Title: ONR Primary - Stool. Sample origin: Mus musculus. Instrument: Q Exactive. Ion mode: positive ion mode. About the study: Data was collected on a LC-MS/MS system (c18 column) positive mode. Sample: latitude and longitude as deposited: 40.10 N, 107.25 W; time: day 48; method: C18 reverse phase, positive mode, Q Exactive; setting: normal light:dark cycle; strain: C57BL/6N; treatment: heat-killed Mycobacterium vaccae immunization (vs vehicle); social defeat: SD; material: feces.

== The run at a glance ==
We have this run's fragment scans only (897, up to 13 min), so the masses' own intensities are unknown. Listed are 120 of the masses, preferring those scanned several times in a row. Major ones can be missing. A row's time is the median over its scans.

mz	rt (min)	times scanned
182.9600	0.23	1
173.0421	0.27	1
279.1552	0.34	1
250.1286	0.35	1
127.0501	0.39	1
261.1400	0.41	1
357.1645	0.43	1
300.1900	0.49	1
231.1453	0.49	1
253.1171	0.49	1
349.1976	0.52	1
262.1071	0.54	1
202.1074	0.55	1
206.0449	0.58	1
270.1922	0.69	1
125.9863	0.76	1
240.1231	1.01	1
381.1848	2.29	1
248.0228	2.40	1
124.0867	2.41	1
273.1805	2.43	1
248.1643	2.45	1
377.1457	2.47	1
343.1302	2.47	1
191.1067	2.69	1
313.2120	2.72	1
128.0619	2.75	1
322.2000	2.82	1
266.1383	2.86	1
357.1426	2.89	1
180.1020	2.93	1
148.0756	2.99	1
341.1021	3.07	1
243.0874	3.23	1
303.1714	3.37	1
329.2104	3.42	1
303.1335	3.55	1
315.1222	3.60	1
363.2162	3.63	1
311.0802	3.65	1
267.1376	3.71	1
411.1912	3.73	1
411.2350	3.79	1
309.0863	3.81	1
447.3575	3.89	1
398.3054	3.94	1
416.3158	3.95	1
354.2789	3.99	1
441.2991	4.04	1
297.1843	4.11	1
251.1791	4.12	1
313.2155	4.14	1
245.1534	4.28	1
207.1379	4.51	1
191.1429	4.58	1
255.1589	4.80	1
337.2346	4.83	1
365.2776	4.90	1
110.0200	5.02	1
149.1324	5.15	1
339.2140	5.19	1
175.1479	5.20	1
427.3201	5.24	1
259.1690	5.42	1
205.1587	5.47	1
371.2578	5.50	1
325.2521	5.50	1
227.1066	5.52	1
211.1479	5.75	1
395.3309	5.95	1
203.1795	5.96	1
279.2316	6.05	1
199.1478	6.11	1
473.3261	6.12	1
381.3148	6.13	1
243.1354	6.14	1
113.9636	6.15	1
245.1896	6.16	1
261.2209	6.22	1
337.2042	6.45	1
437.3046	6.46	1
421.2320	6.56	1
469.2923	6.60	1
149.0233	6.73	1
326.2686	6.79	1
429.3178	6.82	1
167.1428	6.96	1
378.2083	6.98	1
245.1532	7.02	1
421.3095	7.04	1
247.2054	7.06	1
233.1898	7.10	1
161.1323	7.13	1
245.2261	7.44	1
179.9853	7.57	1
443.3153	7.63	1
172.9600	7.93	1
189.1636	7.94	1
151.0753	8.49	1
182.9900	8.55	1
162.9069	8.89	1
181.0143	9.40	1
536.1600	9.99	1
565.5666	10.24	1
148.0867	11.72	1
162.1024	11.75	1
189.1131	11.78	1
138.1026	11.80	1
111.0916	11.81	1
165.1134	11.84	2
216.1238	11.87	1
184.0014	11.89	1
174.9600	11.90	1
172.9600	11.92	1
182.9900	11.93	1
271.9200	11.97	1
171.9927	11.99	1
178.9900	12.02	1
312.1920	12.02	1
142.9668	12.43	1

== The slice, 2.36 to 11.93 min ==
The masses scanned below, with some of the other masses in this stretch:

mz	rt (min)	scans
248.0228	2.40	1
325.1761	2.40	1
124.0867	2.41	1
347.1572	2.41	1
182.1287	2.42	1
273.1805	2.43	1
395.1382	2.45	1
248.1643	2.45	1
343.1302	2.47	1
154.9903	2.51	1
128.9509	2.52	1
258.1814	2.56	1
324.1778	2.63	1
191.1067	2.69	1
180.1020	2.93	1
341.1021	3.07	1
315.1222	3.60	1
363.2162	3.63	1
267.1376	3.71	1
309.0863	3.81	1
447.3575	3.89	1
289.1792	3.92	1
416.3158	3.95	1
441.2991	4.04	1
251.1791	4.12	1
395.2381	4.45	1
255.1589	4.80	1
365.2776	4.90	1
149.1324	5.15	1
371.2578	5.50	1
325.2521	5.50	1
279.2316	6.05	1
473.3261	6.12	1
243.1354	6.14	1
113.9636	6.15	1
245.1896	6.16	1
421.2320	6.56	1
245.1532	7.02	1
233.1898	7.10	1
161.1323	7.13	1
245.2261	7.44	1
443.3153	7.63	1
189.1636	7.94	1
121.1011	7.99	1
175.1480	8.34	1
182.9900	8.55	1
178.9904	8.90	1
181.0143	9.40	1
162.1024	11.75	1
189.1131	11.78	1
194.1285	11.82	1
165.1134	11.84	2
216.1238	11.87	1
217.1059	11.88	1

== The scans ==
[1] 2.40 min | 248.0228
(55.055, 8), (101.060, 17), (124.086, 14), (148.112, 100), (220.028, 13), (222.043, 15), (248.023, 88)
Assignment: Probably not a sample metabolite as such: calcium adduct ion, CaC10H10NO4+. This scan alone may not settle the call. (p = 0.80)

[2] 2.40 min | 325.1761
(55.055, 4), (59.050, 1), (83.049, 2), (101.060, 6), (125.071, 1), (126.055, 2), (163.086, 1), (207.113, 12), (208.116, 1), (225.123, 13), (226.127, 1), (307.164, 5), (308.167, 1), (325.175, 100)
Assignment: Ion formula probably C16H25N2O5+. This scan alone may not settle the call. (p = 0.76).
Fragment ions:
  55.055 C4H7+
  59.050 C3H7O+
  83.049 C5H7O+
  101.060 C5H9O2+
  125.071 C6H9N2O+
  126.055 C6H8NO2+
  163.086 C9H11N2O+
  207.113 C11H15N2O2+
  225.123 C11H17N2O3+
  307.164 C16H23N2O4+ loss of H2O
  325.175 C16H25N2O5+ precursor

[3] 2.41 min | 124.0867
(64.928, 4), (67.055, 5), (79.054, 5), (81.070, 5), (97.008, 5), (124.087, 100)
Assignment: Likely formula C6H9N3 ([M+H]+, ion C6H10N3+).

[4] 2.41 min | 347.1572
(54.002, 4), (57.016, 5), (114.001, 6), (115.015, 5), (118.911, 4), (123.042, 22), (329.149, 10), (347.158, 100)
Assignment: Ion formula probably C16H24N2NaO5+.

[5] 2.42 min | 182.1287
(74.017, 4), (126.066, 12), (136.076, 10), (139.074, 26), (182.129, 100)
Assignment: Ion formula probably C9H16N3O+. (p = 0.58).
Fragment ions:
  126.066 C5H8N3O+ loss of C4H8
  136.076 C8H10NO+ loss of CH6N2
  139.074 C6H9N3O+•
  182.129 C9H16N3O+ precursor

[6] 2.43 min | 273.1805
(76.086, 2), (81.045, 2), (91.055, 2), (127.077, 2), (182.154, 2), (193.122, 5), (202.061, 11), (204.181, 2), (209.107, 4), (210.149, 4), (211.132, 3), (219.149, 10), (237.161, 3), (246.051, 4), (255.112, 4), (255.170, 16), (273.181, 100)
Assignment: Likely formula C13H24N2O4 ([M+H]+, ion C13H25N2O4+). (p = 0.82).
Fragment ions:
  81.045 C4H5N2+
  91.055 C7H7+
  182.154 C11H20NO+ loss of C2H5NO3
  193.122 C12H17O2+
  210.149 C12H20NO2+ loss of CH5NO2
  211.132 C12H19O3+ loss of CH6N2O
  219.149 C13H19N2O+ loss of 3 H2O
  255.170 C13H23N2O3+ loss of H2O
  273.181 C13H25N2O4+ precursor

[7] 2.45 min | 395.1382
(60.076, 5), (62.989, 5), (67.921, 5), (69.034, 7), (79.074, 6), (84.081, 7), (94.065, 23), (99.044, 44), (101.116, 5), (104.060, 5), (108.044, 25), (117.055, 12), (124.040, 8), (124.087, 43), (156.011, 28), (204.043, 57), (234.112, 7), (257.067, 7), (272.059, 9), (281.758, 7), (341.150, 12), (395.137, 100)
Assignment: Small ions: 124.087 C6H10N3+, 124.040 C6H6NO2+, 117.055 C5H9O3+, 108.044 C6H6NO+, 99.044 C5H7O2+, 94.065 C6H8N+, 84.081 C5H10N+, 69.034 C4H5O+. Formula candidates: C17H23N4O5S+, score 0.42. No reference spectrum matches.

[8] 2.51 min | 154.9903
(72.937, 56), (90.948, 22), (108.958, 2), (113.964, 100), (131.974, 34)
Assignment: Likely inorganic or metal-containing ion. (p = 0.80)

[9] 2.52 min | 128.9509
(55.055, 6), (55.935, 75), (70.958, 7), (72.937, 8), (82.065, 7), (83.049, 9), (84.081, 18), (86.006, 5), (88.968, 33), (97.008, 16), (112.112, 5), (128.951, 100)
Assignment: Likely inorganic or metal-containing ion. (p = 0.80)

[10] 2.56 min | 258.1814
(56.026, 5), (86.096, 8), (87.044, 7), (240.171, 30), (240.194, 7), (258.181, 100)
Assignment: Mass differences fit H2O to 240.171. Formula candidates: C12H24N3O3+, score 0.79. The first would be C12H23N3O3 as [M+H]+. Under C12H24N3O3+: fragment formulas: 240.171 C12H22N3O2+, 87.044 C4H7O2+, 86.096 C5H12N+. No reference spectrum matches.

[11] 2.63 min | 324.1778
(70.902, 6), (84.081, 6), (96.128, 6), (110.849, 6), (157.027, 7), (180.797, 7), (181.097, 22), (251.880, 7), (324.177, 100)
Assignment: Ion formula C15H27NNaO5+; adduct and structure open. This ion alone may not settle the call.

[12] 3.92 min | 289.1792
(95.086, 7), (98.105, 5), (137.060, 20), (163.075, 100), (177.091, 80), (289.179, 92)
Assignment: Likely formula C18H24O3 ([M+H]+, ion C18H25O3+). (p = 0.78).
Fragment ions:
  95.086 C7H11+
  137.060 C8H9O2+
  163.075 C10H11O2+
  177.091 C11H13O2+
  289.179 C18H25O3+ precursor

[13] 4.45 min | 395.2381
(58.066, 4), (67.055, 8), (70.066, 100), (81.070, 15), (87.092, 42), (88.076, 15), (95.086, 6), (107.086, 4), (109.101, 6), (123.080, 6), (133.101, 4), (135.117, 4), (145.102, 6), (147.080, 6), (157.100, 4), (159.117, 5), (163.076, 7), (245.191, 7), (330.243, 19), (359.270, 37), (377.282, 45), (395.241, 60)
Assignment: Small ions: 123.080 C8H11O+, 109.101 C8H13+, 95.086 C7H11+, 88.076 C4H10NO+, 87.092 C4H11N2+, 81.070 C6H9+, 70.066 C4H8N+, 67.055 C5H7+. Commonly read as 70.066 (proline immonium), though other structures fit. No confident formula. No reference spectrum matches.

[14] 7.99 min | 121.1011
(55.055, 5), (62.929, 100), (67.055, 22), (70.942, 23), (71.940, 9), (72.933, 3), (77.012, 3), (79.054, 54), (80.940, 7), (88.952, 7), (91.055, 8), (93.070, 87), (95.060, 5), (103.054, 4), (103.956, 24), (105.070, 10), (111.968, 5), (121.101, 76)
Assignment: Ion formula C9H13+; adduct and structure open. This scan alone may not settle the call. (p = 0.97).
Fragment ions:
  55.055 C4H7+ loss of C5H6
  67.055 C5H7+ loss of C4H6
  79.054 C6H7+ loss of C3H6
  91.055 C7H7+ loss of C2H6
  93.070 C7H9+ loss of C2H4
  105.070 C8H9+ loss of CH4
  121.101 C9H13+ precursor

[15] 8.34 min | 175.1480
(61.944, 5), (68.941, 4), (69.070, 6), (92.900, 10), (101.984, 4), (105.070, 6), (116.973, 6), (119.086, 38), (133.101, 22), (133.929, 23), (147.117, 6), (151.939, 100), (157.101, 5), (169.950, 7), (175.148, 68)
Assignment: Ion formula C13H19+; adduct and structure open. This scan alone may not settle the call.

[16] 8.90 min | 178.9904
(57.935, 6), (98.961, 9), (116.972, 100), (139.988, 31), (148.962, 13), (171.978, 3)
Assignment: Likely inorganic or metal-containing ion. (p = 0.80)

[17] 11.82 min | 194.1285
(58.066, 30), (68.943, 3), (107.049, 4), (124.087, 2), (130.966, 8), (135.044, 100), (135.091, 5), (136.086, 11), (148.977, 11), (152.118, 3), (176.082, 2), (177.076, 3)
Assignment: Ion formula probably C10H16N3O+. This ion alone may not settle the call.

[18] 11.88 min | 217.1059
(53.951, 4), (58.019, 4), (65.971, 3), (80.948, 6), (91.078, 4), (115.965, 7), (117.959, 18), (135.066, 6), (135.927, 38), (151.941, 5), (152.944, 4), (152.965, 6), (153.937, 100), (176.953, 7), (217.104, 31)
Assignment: Likely inorganic or metal-containing ion. (p = 0.80)

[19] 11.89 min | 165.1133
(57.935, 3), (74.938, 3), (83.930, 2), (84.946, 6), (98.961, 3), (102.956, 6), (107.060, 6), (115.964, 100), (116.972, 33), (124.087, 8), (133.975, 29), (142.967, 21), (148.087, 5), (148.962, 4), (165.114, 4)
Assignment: Ion formula C8H13N4+; adduct and structure open. This scan alone may not settle the call. Much of the strong signal is not assigned to this ion.

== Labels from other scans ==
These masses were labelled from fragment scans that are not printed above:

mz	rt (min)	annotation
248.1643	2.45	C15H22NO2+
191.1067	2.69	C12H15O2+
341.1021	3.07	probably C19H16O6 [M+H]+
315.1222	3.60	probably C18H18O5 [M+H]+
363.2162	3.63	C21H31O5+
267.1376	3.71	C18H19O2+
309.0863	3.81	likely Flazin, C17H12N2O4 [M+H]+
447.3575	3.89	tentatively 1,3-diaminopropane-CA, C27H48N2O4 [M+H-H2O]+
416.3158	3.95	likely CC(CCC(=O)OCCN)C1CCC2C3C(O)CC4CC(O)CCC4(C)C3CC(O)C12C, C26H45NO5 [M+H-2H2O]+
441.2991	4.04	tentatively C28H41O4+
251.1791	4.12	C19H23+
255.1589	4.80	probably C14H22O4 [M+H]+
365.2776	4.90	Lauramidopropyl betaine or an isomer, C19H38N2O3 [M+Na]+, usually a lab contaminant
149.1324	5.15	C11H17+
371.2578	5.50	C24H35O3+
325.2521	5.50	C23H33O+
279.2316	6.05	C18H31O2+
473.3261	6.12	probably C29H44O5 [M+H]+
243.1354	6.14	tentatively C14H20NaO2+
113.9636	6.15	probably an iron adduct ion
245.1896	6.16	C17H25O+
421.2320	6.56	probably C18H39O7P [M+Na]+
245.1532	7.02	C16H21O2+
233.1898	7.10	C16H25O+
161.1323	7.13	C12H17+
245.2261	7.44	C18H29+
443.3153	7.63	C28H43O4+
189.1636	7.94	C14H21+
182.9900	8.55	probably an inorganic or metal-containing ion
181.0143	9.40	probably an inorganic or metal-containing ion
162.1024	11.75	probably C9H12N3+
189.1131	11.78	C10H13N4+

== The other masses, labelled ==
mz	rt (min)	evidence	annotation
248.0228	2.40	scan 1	probably a calcium adduct ion
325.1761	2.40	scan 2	tentatively C16H25N2O5+
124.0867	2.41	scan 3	probably C6H9N3 [M+H]+
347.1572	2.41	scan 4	tentatively C16H24N2NaO5+
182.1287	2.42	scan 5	tentatively C9H16N3O+
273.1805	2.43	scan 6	probably C13H24N2O4 [M+H]+
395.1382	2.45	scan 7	unknown
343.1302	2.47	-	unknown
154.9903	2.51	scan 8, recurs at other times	probably an inorganic or metal-containing ion (perhaps background, or a peak's tail)
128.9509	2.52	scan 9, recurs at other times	probably an inorganic or metal-containing ion (perhaps background, or a peak's tail)
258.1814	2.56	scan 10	unknown
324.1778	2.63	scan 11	probably C15H27NNaO5+
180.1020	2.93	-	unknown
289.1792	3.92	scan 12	probably C18H24O3 [M+H]+
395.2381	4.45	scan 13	unknown
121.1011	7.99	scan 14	probably C9H13+
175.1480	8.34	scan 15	probably C13H19+
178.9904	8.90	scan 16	probably an inorganic or metal-containing ion
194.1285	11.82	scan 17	tentatively C10H16N3O+
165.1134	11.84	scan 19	probably C8H13N4+ (the spectrum may be mixed)
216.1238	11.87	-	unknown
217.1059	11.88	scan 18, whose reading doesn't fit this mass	unknown